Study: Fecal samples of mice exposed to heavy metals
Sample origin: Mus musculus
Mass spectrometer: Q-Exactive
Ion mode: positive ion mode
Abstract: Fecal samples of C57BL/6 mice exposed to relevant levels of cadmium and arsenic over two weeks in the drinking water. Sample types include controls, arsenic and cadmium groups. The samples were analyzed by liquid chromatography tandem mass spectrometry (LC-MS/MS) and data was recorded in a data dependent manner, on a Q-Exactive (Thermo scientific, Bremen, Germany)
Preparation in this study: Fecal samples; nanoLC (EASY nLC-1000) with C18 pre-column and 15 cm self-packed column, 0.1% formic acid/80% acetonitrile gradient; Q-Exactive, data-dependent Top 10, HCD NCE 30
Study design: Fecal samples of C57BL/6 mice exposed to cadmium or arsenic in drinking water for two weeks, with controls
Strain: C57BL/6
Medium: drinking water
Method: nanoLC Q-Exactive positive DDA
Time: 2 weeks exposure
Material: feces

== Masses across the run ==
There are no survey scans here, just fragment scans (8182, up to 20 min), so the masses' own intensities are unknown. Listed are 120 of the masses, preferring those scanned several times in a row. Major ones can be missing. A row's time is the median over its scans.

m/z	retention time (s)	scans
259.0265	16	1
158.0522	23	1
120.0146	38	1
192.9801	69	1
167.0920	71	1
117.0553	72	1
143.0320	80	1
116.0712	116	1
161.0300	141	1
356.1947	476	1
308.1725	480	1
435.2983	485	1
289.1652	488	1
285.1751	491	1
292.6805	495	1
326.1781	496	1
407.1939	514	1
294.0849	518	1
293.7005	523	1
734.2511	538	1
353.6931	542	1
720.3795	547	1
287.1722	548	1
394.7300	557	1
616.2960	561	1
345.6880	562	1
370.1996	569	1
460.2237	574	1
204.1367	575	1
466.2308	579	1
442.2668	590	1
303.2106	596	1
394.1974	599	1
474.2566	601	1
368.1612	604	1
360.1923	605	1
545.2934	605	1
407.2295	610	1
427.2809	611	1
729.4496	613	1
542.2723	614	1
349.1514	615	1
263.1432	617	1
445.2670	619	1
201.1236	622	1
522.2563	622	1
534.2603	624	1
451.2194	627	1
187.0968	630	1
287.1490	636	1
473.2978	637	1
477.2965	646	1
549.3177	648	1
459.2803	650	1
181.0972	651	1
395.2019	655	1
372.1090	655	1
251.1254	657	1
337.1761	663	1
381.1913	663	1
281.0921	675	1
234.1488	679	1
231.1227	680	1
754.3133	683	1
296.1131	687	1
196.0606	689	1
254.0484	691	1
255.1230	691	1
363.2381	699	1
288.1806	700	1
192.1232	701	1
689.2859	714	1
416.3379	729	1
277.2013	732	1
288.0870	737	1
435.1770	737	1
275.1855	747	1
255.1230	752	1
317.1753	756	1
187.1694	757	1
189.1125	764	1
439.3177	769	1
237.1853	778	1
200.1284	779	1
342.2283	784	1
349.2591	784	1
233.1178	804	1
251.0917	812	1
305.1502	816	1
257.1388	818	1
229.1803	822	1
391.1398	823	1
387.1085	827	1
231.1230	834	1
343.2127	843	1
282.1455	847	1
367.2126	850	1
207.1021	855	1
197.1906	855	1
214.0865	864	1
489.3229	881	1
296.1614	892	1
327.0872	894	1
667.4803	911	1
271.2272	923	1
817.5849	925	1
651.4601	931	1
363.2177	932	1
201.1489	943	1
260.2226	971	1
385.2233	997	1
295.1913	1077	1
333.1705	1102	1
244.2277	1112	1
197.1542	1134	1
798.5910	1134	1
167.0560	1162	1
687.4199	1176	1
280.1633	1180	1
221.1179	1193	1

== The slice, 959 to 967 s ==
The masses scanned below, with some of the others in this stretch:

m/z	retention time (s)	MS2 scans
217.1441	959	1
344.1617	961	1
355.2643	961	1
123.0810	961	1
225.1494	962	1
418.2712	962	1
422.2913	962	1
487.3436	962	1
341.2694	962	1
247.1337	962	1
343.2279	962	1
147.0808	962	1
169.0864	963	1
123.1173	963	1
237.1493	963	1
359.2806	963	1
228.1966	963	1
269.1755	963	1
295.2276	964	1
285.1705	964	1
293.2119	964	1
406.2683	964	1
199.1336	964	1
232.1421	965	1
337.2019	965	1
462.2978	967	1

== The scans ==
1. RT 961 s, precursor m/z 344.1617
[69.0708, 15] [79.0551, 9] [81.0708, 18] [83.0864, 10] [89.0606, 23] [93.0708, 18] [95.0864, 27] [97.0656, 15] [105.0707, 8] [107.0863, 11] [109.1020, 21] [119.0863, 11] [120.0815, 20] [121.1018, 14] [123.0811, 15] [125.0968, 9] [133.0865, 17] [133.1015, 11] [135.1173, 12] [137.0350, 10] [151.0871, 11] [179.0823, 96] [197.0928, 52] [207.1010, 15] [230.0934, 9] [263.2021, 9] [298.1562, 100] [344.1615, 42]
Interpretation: Likely formula C18H21N3O4 ([M+H]+, ion C18H22N3O4+). Likely class: Carboxylic acids and derivatives.
Annotated peaks:
  m/z 344.1615 precursor
  m/z 298.1562 C17H20N3O2+
  m/z 230.0934 C12H12N3O2+
  m/z 207.1010 C10H13N3O2+•
  m/z 197.0928 C9H13N2O3+
  m/z 179.0823 C9H11N2O2+
  m/z 151.0871 C8H11N2O+
  m/z 137.0350 C6H5N2O2+
  m/z 135.1173 C10H15+
  m/z 133.1015 C10H13+
  m/z 125.0968 C8H13O+
  m/z 123.0811 C8H11O+
  m/z 121.1018 C9H13+
  m/z 120.0815 C8H10N+
  m/z 119.0863 C9H11+
  m/z 109.1020 C8H13+
  m/z 107.0863 C8H11+
  m/z 105.0707 C8H9+
  m/z 97.0656 C6H9O+
  m/z 95.0864 C7H11+
  m/z 93.0708 C7H9+
  m/z 83.0864 C6H11+
  m/z 81.0708 C6H9+
  m/z 79.0551 C6H7+
  m/z 69.0708 C5H9+

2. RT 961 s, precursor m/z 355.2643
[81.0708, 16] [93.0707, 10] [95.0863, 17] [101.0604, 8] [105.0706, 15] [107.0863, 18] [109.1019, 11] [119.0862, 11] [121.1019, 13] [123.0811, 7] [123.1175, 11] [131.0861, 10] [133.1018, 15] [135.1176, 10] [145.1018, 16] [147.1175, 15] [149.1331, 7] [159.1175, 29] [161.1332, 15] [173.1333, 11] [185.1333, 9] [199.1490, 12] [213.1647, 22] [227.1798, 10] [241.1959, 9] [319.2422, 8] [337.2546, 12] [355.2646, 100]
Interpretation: Ion formula C24H35O2+; adduct and structure open. Likely class: Steroids and steroid derivatives. May be an in-source fragment.
Annotated peaks:
  m/z 355.2646 precursor
  m/z 337.2546 C24H33O+
  m/z 241.1959 C18H25+
  m/z 227.1798 C17H23+
  m/z 213.1647 C16H21+
  m/z 199.1490 C15H19+
  m/z 185.1333 C14H17+
  m/z 173.1333 C13H17+
  m/z 161.1332 C12H17+
  m/z 159.1175 C12H15+
  m/z 149.1331 C11H17+
  m/z 147.1175 C11H15+
  m/z 145.1018 C11H13+
  m/z 135.1176 C10H15+
  m/z 133.1018 C10H13+
  m/z 131.0861 C10H11+
  m/z 123.1175 C9H15+
  m/z 123.0811 C8H11O+
  m/z 121.1019 C9H13+
  m/z 119.0862 C9H11+
  m/z 109.1019 C8H13+
  m/z 107.0863 C8H11+
  m/z 105.0706 C8H9+
  m/z 101.0604 C5H9O2+
  m/z 95.0863 C7H11+
  m/z 93.0707 C7H9+
  m/z 81.0708 C6H9+

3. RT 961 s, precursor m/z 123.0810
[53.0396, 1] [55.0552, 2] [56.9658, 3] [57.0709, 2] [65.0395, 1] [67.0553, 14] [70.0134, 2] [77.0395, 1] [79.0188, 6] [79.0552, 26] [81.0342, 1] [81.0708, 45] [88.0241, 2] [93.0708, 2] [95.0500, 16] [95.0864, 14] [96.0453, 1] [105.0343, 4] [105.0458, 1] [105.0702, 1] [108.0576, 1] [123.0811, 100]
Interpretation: Ion formula C8H11O+; adduct and structure open.
Annotated peaks:
  m/z 123.0811 precursor
  m/z 95.0864 C7H11+
  m/z 95.0500 C6H7O+
  m/z 93.0708 C7H9+
  m/z 81.0708 C6H9+
  m/z 79.0552 C6H7+
  m/z 79.0188 C5H3O+
  m/z 67.0553 C5H7+

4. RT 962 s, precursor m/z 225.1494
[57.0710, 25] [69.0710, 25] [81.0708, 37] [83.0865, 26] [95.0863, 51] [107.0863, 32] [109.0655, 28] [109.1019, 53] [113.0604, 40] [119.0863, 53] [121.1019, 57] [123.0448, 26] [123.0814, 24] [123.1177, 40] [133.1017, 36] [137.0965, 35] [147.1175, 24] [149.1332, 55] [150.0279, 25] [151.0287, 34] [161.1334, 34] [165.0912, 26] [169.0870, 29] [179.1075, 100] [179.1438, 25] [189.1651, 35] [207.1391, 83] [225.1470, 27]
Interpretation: Ion formula C13H21O3+; adduct and structure open.
Annotated peaks:
  m/z 207.1391 C13H19O2+
  m/z 179.1438 C12H19O+
  m/z 179.1075 C11H15O2+
  m/z 169.0870 C9H13O3+
  m/z 165.0912 C10H13O2+
  m/z 161.1334 C12H17+
  m/z 149.1332 C11H17+
  m/z 147.1175 C11H15+
  m/z 137.0965 C9H13O+
  m/z 133.1017 C10H13+
  m/z 123.1177 C9H15+
  m/z 123.0814 C8H11O+
  m/z 123.0448 C7H7O2+
  m/z 121.1019 C9H13+
  m/z 119.0863 C9H11+
  m/z 113.0604 C6H9O2+
  m/z 109.1019 C8H13+
  m/z 109.0655 C7H9O+
  m/z 107.0863 C8H11+
  m/z 95.0863 C7H11+
  m/z 83.0865 C6H11+
  m/z 81.0708 C6H9+
  m/z 69.0710 C5H9+
  m/z 57.0710 C4H9+

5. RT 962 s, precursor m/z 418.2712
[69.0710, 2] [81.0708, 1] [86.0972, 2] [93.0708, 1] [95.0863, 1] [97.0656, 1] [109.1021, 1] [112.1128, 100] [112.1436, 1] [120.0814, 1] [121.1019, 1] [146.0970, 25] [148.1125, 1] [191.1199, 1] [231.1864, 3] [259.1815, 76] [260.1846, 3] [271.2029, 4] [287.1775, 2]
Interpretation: Tentative composition C23H36N3O4+.
Annotated peaks:
  m/z 271.2029 C14H27N2O3+
  m/z 259.1815 C16H23N2O+
  m/z 146.0970 C10H12N+
  m/z 112.1128 C7H14N+

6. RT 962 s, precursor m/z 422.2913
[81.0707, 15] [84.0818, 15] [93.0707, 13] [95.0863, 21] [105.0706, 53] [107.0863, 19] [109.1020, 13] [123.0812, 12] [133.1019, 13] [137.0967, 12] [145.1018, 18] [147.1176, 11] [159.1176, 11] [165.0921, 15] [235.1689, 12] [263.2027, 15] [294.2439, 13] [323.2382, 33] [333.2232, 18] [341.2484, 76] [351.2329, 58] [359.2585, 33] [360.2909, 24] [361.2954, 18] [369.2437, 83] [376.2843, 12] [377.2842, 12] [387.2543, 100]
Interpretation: Ion formula C24H40NO5+; adduct and structure open. Likely class: Steroids and steroid derivatives.
Annotated peaks:
  m/z 387.2543 C24H35O4+
  m/z 369.2437 C24H33O3+
  m/z 360.2909 C23H38NO2+
  m/z 359.2585 C23H35O3+
  m/z 351.2329 C24H31O2+
  m/z 341.2484 C23H33O2+
  m/z 333.2232 C24H29O+
  m/z 323.2382 C23H31O+
  m/z 294.2439 C18H32NO2+
  m/z 263.2027 C17H27O2+
  m/z 165.0921 C10H13O2+
  m/z 159.1176 C12H15+
  m/z 147.1176 C11H15+
  m/z 145.1018 C11H13+
  m/z 137.0967 C9H13O+
  m/z 133.1019 C10H13+
  m/z 123.0812 C8H11O+
  m/z 109.1020 C8H13+
  m/z 107.0863 C8H11+
  m/z 105.0706 C8H9+
  m/z 95.0863 C7H11+
  m/z 93.0707 C7H9+
  m/z 81.0707 C6H9+

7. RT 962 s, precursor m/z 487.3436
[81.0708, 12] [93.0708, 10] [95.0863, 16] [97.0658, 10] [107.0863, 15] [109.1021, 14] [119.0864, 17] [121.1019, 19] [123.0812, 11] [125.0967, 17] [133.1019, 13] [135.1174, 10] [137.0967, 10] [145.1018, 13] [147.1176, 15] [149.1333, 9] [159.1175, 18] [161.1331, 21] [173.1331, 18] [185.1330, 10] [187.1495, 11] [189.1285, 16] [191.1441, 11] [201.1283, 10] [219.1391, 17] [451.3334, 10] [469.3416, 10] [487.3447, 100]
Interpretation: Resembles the [M+H-H2O]+ spectrum of alisol A 24-acetate (CC(=O)OC(C(O)CC(C)C1=C2CC(O)C3C4(C)CCC(=O)C(C)(C)C4CCC3(C)C2(C)CC1)C(C)(C)O, m/z 515.3731); the precursor differs by -C2H4. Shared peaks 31, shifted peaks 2. That gives C30H47O5+. Treat the relationship as a lead only.
Annotated peaks:
  m/z 487.3447 precursor
  m/z 187.1495 C14H19+
  m/z 185.1330 C14H17+
  m/z 173.1331 C13H17+
  m/z 161.1331 C12H17+
  m/z 159.1175 C12H15+
  m/z 149.1333 C11H17+
  m/z 147.1176 C11H15+
  m/z 145.1018 C11H13+
  m/z 137.0967 C9H13O+
  m/z 135.1174 C10H15+
  m/z 133.1019 C10H13+
  m/z 125.0967 C8H13O+
  m/z 123.0812 C8H11O+
  m/z 121.1019 C9H13+
  m/z 119.0864 C9H11+
  m/z 109.1021 C8H13+
  m/z 107.0863 C8H11+
  m/z 97.0658 C6H9O+
  m/z 95.0863 C7H11+
  m/z 93.0708 C7H9+
  m/z 81.0708 C6H9+

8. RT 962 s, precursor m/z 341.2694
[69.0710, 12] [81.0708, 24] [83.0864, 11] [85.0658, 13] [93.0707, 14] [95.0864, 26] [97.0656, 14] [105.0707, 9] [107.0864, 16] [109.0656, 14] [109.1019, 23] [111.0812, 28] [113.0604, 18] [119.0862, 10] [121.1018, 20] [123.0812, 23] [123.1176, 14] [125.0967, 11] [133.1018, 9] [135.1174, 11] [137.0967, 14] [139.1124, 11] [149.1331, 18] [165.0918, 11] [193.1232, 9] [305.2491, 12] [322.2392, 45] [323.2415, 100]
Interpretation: Likely formula C20H36O4 ([M+H]+, ion C20H37O4+).
Annotated peaks:
  m/z 305.2491 C20H33O2+
  m/z 165.0918 C10H13O2+
  m/z 149.1331 C11H17+
  m/z 139.1124 C9H15O+
  m/z 137.0967 C9H13O+
  m/z 135.1174 C10H15+
  m/z 133.1018 C10H13+
  m/z 125.0967 C8H13O+
  m/z 123.1176 C9H15+
  m/z 123.0812 C8H11O+
  m/z 121.1018 C9H13+
  m/z 119.0862 C9H11+
  m/z 113.0604 C6H9O2+
  m/z 111.0812 C7H11O+
  m/z 109.1019 C8H13+
  m/z 109.0656 C7H9O+
  m/z 107.0864 C8H11+
  m/z 105.0707 C8H9+
  m/z 97.0656 C6H9O+
  m/z 95.0864 C7H11+
  m/z 93.0707 C7H9+
  m/z 85.0658 C5H9O+
  m/z 83.0864 C6H11+
  m/z 81.0708 C6H9+
  m/z 69.0710 C5H9+

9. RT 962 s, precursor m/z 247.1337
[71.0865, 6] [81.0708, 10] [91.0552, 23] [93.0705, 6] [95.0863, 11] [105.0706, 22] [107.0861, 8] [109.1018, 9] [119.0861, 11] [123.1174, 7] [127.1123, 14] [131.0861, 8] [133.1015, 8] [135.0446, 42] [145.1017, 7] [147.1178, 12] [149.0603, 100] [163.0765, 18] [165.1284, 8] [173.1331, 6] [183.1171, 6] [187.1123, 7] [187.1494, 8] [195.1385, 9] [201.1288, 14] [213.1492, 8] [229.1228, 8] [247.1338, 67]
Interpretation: Ion formula C15H19O3+; adduct and structure open.
Annotated peaks:
  m/z 247.1338 precursor
  m/z 229.1228 C15H17O2+
  m/z 201.1288 C14H17O+
  m/z 187.1123 C13H15O+
  m/z 183.1171 C14H15+
  m/z 173.1331 C13H17+
  m/z 165.1284 C11H17O+
  m/z 163.0765 C10H11O2+
  m/z 149.0603 C9H9O2+
  m/z 147.1178 C11H15+
  m/z 145.1017 C11H13+
  m/z 135.0446 C8H7O2+
  m/z 133.1015 C10H13+
  m/z 131.0861 C10H11+
  m/z 127.1123 C8H15O+
  m/z 123.1174 C9H15+
  m/z 119.0861 C9H11+
  m/z 109.1018 C8H13+
  m/z 107.0861 C8H11+
  m/z 105.0706 C8H9+
  m/z 95.0863 C7H11+
  m/z 93.0705 C7H9+
  m/z 91.0552 C7H7+
  m/z 81.0708 C6H9+
  m/z 71.0865 C5H11+

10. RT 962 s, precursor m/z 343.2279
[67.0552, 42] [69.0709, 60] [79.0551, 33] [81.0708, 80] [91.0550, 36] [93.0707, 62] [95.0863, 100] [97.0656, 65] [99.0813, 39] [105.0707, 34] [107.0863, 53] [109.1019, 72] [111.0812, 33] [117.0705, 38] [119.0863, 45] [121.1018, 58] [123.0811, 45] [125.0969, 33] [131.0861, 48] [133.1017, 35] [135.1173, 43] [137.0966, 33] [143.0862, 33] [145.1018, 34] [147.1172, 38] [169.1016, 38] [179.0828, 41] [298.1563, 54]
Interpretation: Ion formula C22H31O3+; adduct and structure open.
Annotated peaks:
  m/z 169.1016 C13H13+
  m/z 147.1172 C11H15+
  m/z 145.1018 C11H13+
  m/z 143.0862 C11H11+
  m/z 137.0966 C9H13O+
  m/z 135.1173 C10H15+
  m/z 133.1017 C10H13+
  m/z 131.0861 C10H11+
  m/z 125.0969 C8H13O+
  m/z 123.0811 C8H11O+
  m/z 121.1018 C9H13+
  m/z 119.0863 C9H11+
  m/z 117.0705 C9H9+
  m/z 111.0812 C7H11O+
  m/z 109.1019 C8H13+
  m/z 107.0863 C8H11+
  m/z 105.0707 C8H9+
  m/z 99.0813 C6H11O+
  m/z 97.0656 C6H9O+
  m/z 95.0863 C7H11+
  m/z 93.0707 C7H9+
  m/z 91.0550 C7H7+
  m/z 81.0708 C6H9+
  m/z 79.0551 C6H7+
  m/z 69.0709 C5H9+
  m/z 67.0552 C5H7+

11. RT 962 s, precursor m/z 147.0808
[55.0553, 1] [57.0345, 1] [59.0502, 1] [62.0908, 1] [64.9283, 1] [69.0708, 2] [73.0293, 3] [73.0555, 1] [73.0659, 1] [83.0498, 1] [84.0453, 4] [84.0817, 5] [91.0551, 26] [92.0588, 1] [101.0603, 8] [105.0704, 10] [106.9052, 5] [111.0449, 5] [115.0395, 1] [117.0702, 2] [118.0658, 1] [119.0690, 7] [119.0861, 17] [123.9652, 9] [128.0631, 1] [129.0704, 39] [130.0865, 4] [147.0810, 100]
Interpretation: Precursor loses H2O to 129.0704, CO to 119.0861, C2H2O to 105.0704. Fragments with one fitting formula: 129.0704 C10H9+, 119.0861 C9H11+, 105.0704 C8H9+, 91.0551 C7H7+, 84.0817 C5H10N+.

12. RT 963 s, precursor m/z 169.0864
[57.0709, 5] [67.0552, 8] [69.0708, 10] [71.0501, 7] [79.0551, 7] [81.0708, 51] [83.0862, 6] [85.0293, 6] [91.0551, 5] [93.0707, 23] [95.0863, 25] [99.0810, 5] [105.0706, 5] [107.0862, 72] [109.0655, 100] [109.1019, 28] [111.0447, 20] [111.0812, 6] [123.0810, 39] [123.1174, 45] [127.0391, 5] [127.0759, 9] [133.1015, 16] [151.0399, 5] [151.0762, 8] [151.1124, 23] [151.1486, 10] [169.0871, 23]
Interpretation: Ion formula C9H13O3+; adduct and structure open.
Annotated peaks:
  m/z 169.0871 precursor
  m/z 151.0762 C9H11O2+
  m/z 127.0759 C7H11O2+
  m/z 127.0391 C6H7O3+
  m/z 123.0810 C8H11O+
  m/z 111.0812 C7H11O+
  m/z 111.0447 C6H7O2+
  m/z 109.0655 C7H9O+
  m/z 107.0862 C8H11+
  m/z 105.0706 C8H9+
  m/z 99.0810 C6H11O+
  m/z 95.0863 C7H11+
  m/z 93.0707 C7H9+
  m/z 91.0551 C7H7+
  m/z 85.0293 C4H5O2+
  m/z 83.0862 C6H11+
  m/z 81.0708 C6H9+
  m/z 79.0551 C6H7+
  m/z 71.0501 C4H7O+
  m/z 69.0708 C5H9+
  m/z 67.0552 C5H7+
  m/z 57.0709 C4H9+

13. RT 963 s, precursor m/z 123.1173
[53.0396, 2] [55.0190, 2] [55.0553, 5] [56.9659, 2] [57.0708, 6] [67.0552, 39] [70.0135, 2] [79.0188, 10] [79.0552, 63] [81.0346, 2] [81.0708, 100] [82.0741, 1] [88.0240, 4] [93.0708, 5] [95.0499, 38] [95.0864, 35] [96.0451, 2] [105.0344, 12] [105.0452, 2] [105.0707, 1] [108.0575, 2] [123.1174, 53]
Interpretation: Ion formula C9H15+; adduct and structure open.
Annotated peaks:
  m/z 123.1174 precursor
  m/z 95.0864 C7H11+
  m/z 93.0708 C7H9+
  m/z 81.0708 C6H9+
  m/z 79.0552 C6H7+
  m/z 67.0552 C5H7+
  m/z 57.0708 C4H9+
  m/z 55.0553 C4H7+

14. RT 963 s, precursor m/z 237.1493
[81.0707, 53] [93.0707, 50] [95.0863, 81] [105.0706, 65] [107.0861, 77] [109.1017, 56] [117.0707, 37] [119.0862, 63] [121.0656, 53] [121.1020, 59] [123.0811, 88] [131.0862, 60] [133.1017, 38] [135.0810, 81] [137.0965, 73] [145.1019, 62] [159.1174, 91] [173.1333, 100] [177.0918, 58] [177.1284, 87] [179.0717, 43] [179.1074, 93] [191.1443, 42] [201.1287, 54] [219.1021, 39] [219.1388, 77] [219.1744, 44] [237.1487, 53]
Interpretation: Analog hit: Walleminone | C=C1CC(O)C(O)C(C)C(=O)CC2C1CC2(C)C | [M+H-H2O]+ | delta +1.9793 | +O -CH2. (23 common, 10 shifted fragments) Ion formula C14H21O3+. Treat the relationship as a lead only.
Annotated peaks:
  m/z 237.1487 precursor
  m/z 219.1388 C14H19O2+
  m/z 201.1287 C14H17O+
  m/z 191.1443 C13H19O+
  m/z 179.1074 C11H15O2+
  m/z 177.1284 C12H17O+
  m/z 177.0918 C11H13O2+
  m/z 173.1333 C13H17+
  m/z 159.1174 C12H15+
  m/z 145.1019 C11H13+
  m/z 137.0965 C9H13O+
  m/z 135.0810 C9H11O+
  m/z 133.1017 C10H13+
  m/z 131.0862 C10H11+
  m/z 123.0811 C8H11O+
  m/z 121.1020 C9H13+
  m/z 121.0656 C8H9O+
  m/z 119.0862 C9H11+
  m/z 117.0707 C9H9+
  m/z 109.1017 C8H13+
  m/z 107.0861 C8H11+
  m/z 105.0706 C8H9+
  m/z 95.0863 C7H11+
  m/z 93.0707 C7H9+
  m/z 81.0707 C6H9+

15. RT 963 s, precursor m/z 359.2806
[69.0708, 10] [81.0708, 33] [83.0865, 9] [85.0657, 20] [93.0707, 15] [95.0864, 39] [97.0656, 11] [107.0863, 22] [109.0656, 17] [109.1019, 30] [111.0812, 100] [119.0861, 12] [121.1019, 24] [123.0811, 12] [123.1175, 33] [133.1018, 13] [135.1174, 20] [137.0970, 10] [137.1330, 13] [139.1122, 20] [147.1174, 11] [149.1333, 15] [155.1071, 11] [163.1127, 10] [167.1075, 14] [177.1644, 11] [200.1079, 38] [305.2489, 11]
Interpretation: Likely formula C20H38O5 ([M+H]+, ion C20H39O5+).
Annotated peaks:
  m/z 305.2489 C20H33O2+
  m/z 177.1644 C13H21+
  m/z 167.1075 C10H15O2+
  m/z 163.1127 C11H15O+
  m/z 155.1071 C9H15O2+
  m/z 149.1333 C11H17+
  m/z 147.1174 C11H15+
  m/z 139.1122 C9H15O+
  m/z 137.1330 C10H17+
  m/z 137.0970 C9H13O+
  m/z 135.1174 C10H15+
  m/z 133.1018 C10H13+
  m/z 123.1175 C9H15+
  m/z 123.0811 C8H11O+
  m/z 121.1019 C9H13+
  m/z 119.0861 C9H11+
  m/z 111.0812 C7H11O+
  m/z 109.1019 C8H13+
  m/z 109.0656 C7H9O+
  m/z 107.0863 C8H11+
  m/z 97.0656 C6H9O+
  m/z 95.0864 C7H11+
  m/z 93.0707 C7H9+
  m/z 85.0657 C5H9O+
  m/z 83.0865 C6H11+
  m/z 81.0708 C6H9+
  m/z 69.0708 C5H9+

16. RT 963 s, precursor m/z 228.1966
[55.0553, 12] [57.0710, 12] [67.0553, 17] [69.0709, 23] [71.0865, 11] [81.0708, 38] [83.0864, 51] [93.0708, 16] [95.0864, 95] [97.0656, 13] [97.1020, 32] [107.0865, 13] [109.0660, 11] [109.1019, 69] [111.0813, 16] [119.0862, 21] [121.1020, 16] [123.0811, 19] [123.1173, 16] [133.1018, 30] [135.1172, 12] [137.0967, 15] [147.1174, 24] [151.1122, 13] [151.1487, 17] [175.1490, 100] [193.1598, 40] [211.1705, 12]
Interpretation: Ion formula C13H26NO2+; adduct and structure open. Likely class: Fatty Acyls.
Annotated peaks:
  m/z 211.1705 C13H23O2+
  m/z 193.1598 C13H21O+
  m/z 175.1490 C13H19+
  m/z 151.1487 C11H19+
  m/z 151.1122 C10H15O+
  m/z 147.1174 C11H15+
  m/z 135.1172 C10H15+
  m/z 133.1018 C10H13+
  m/z 123.1173 C9H15+
  m/z 123.0811 C8H11O+
  m/z 121.1020 C9H13+
  m/z 119.0862 C9H11+
  m/z 111.0813 C7H11O+
  m/z 109.1019 C8H13+
  m/z 109.0660 C7H9O+
  m/z 107.0865 C8H11+
  m/z 97.1020 C7H13+
  m/z 97.0656 C6H9O+
  m/z 95.0864 C7H11+
  m/z 93.0708 C7H9+
  m/z 83.0864 C6H11+
  m/z 81.0708 C6H9+
  m/z 71.0865 C5H11+
  m/z 69.0709 C5H9+
  m/z 67.0553 C5H7+
  m/z 57.0710 C4H9+
  m/z 55.0553 C4H7+

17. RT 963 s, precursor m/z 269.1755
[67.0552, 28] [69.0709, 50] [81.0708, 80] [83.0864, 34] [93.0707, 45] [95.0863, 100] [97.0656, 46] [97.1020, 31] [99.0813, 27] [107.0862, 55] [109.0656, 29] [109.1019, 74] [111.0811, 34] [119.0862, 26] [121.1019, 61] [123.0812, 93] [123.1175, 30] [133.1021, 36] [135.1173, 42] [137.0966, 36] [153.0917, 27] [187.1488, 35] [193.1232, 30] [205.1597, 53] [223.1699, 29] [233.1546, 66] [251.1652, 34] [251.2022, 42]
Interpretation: Level 3: related to the [M+H-H2O]+ ion of Dihydroartemisinin, CC1CCC2C(C)C(O)OC3OC4(C)CCC1C32OO4, with +H2 (+2.0157 Da). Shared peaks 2, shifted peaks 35. Ion formula C15H25O4+. Probably two more hydrogens (a reduced form); the site is not known. The scaffold is a hypothesis.
Annotated peaks:
  m/z 251.1652 C15H23O3+
  m/z 233.1546 C15H21O2+
  m/z 223.1699 C14H23O2+
  m/z 205.1597 C14H21O+
  m/z 193.1232 C12H17O2+
  m/z 187.1488 C14H19+
  m/z 153.0917 C9H13O2+
  m/z 137.0966 C9H13O+
  m/z 135.1173 C10H15+
  m/z 133.1021 C10H13+
  m/z 123.1175 C9H15+
  m/z 123.0812 C8H11O+
  m/z 121.1019 C9H13+
  m/z 119.0862 C9H11+
  m/z 111.0811 C7H11O+
  m/z 109.1019 C8H13+
  m/z 109.0656 C7H9O+
  m/z 107.0862 C8H11+
  m/z 99.0813 C6H11O+
  m/z 97.1020 C7H13+
  m/z 97.0656 C6H9O+
  m/z 95.0863 C7H11+
  m/z 93.0707 C7H9+
  m/z 83.0864 C6H11+
  m/z 81.0708 C6H9+
  m/z 69.0709 C5H9+
  m/z 67.0552 C5H7+

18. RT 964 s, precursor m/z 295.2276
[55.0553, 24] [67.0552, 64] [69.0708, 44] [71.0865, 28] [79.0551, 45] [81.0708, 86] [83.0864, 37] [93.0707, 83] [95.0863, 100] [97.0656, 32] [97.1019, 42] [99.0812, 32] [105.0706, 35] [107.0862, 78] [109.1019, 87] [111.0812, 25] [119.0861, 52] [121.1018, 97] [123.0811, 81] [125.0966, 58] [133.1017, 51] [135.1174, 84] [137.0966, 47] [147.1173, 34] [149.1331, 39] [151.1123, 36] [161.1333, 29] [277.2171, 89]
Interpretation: Ion formula C18H31O3+; adduct and structure open.
Annotated peaks:
  m/z 277.2171 C18H29O2+
  m/z 161.1333 C12H17+
  m/z 151.1123 C10H15O+
  m/z 149.1331 C11H17+
  m/z 147.1173 C11H15+
  m/z 137.0966 C9H13O+
  m/z 135.1174 C10H15+
  m/z 133.1017 C10H13+
  m/z 125.0966 C8H13O+
  m/z 123.0811 C8H11O+
  m/z 121.1018 C9H13+
  m/z 119.0861 C9H11+
  m/z 111.0812 C7H11O+
  m/z 109.1019 C8H13+
  m/z 107.0862 C8H11+
  m/z 105.0706 C8H9+
  m/z 99.0812 C6H11O+
  m/z 97.1019 C7H13+
  m/z 97.0656 C6H9O+
  m/z 95.0863 C7H11+
  m/z 93.0707 C7H9+
  m/z 83.0864 C6H11+
  m/z 81.0708 C6H9+
  m/z 79.0551 C6H7+
  m/z 71.0865 C5H11+
  m/z 69.0708 C5H9+
  m/z 67.0552 C5H7+
  m/z 55.0553 C4H7+

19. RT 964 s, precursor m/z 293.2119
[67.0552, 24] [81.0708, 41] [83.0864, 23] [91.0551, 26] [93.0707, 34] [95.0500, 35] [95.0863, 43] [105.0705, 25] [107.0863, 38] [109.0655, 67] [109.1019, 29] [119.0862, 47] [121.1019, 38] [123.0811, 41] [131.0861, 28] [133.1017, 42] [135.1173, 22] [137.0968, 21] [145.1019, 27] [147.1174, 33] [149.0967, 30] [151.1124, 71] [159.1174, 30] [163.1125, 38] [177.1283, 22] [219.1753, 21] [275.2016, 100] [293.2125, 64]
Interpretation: Ion formula C18H29O3+; adduct and structure open. Likely class: Fatty Acyls.
Annotated peaks:
  m/z 293.2125 precursor
  m/z 275.2016 C18H27O2+
  m/z 219.1753 C15H23O+
  m/z 177.1283 C12H17O+
  m/z 163.1125 C11H15O+
  m/z 159.1174 C12H15+
  m/z 151.1124 C10H15O+
  m/z 149.0967 C10H13O+
  m/z 147.1174 C11H15+
  m/z 145.1019 C11H13+
  m/z 137.0968 C9H13O+
  m/z 135.1173 C10H15+
  m/z 133.1017 C10H13+
  m/z 131.0861 C10H11+
  m/z 123.0811 C8H11O+
  m/z 121.1019 C9H13+
  m/z 119.0862 C9H11+
  m/z 109.1019 C8H13+
  m/z 109.0655 C7H9O+
  m/z 107.0863 C8H11+
  m/z 105.0705 C8H9+
  m/z 95.0863 C7H11+
  m/z 95.0500 C6H7O+
  m/z 93.0707 C7H9+
  m/z 91.0551 C7H7+
  m/z 83.0864 C6H11+
  m/z 81.0708 C6H9+
  m/z 67.0552 C5H7+

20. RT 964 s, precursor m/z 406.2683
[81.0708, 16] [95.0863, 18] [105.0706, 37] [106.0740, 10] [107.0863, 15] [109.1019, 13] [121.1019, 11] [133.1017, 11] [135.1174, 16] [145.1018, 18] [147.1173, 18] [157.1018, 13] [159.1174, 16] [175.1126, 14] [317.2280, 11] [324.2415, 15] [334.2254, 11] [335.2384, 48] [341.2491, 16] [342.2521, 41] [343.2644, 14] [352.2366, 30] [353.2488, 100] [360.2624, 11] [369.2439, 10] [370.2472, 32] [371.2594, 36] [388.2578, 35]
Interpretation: Tentative composition C24H37O5+. What was isolated is the M+1 isotope of that ion.

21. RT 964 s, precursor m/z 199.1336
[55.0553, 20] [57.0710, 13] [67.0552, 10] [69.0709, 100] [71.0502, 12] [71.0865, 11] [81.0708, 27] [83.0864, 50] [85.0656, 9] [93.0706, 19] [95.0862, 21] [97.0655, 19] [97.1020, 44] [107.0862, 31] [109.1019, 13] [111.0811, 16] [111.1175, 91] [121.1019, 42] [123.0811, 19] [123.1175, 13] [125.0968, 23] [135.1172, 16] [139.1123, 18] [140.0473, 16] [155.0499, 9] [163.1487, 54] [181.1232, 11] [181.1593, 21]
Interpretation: Ion formula C11H19O3+; adduct and structure open.
Annotated peaks:
  m/z 181.1232 C11H17O2+
  m/z 139.1123 C9H15O+
  m/z 135.1172 C10H15+
  m/z 125.0968 C8H13O+
  m/z 123.1175 C9H15+
  m/z 123.0811 C8H11O+
  m/z 121.1019 C9H13+
  m/z 111.1175 C8H15+
  m/z 111.0811 C7H11O+
  m/z 109.1019 C8H13+
  m/z 107.0862 C8H11+
  m/z 97.1020 C7H13+
  m/z 97.0655 C6H9O+
  m/z 95.0862 C7H11+
  m/z 93.0706 C7H9+
  m/z 85.0656 C5H9O+
  m/z 83.0864 C6H11+
  m/z 81.0708 C6H9+
  m/z 71.0865 C5H11+
  m/z 71.0502 C4H7O+
  m/z 69.0709 C5H9+
  m/z 67.0552 C5H7+
  m/z 57.0710 C4H9+
  m/z 55.0553 C4H7+

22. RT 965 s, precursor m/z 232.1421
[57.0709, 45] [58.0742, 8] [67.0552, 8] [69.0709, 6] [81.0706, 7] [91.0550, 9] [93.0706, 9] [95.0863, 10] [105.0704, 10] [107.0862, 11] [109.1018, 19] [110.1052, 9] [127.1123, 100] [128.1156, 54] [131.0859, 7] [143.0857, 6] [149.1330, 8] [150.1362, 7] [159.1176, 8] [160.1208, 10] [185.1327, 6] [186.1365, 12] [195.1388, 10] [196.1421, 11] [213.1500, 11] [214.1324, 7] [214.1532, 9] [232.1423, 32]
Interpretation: Tentative composition C15H19O2+. What was isolated is the M+1 isotope of that ion.

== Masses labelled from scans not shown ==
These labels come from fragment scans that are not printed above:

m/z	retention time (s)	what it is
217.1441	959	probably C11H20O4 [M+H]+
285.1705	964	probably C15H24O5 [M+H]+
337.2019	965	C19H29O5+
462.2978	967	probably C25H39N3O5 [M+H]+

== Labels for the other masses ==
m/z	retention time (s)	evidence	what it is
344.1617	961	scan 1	probably C18H21N3O4 [M+H]+
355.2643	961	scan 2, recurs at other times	C24H35O2+ (perhaps background, or a peak's tail)
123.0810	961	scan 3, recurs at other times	C8H11O+ (perhaps background, or a peak's tail)
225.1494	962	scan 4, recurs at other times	C13H21O3+ (perhaps background, or a peak's tail)
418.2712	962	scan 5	tentatively C23H36N3O4+
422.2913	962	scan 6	C24H40NO5+
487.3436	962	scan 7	C30H47O5+
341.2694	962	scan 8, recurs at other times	probably C20H36O4 [M+H]+ (perhaps background, or a peak's tail)
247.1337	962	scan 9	C15H19O3+
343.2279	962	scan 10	C22H31O3+
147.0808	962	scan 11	unlabelled
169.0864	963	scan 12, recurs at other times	C9H13O3+ (perhaps background, or a peak's tail)
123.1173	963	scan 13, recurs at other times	C9H15+ (perhaps background, or a peak's tail)
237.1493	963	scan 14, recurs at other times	C14H21O3+ (perhaps background, or a peak's tail)
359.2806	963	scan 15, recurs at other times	probably C20H38O5 [M+H]+ (perhaps background, or a peak's tail)
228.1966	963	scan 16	C13H26NO2+
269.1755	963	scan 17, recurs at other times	C15H25O4+ (perhaps background, or a peak's tail)
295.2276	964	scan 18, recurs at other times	C18H31O3+ (perhaps background, or a peak's tail)
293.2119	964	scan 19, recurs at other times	C18H29O3+ (perhaps background, or a peak's tail)
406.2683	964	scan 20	perhaps an isotope peak of C24H37O5+
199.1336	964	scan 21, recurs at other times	C11H19O3+ (perhaps background, or a peak's tail)
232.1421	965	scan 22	perhaps an isotope peak of C15H19O2+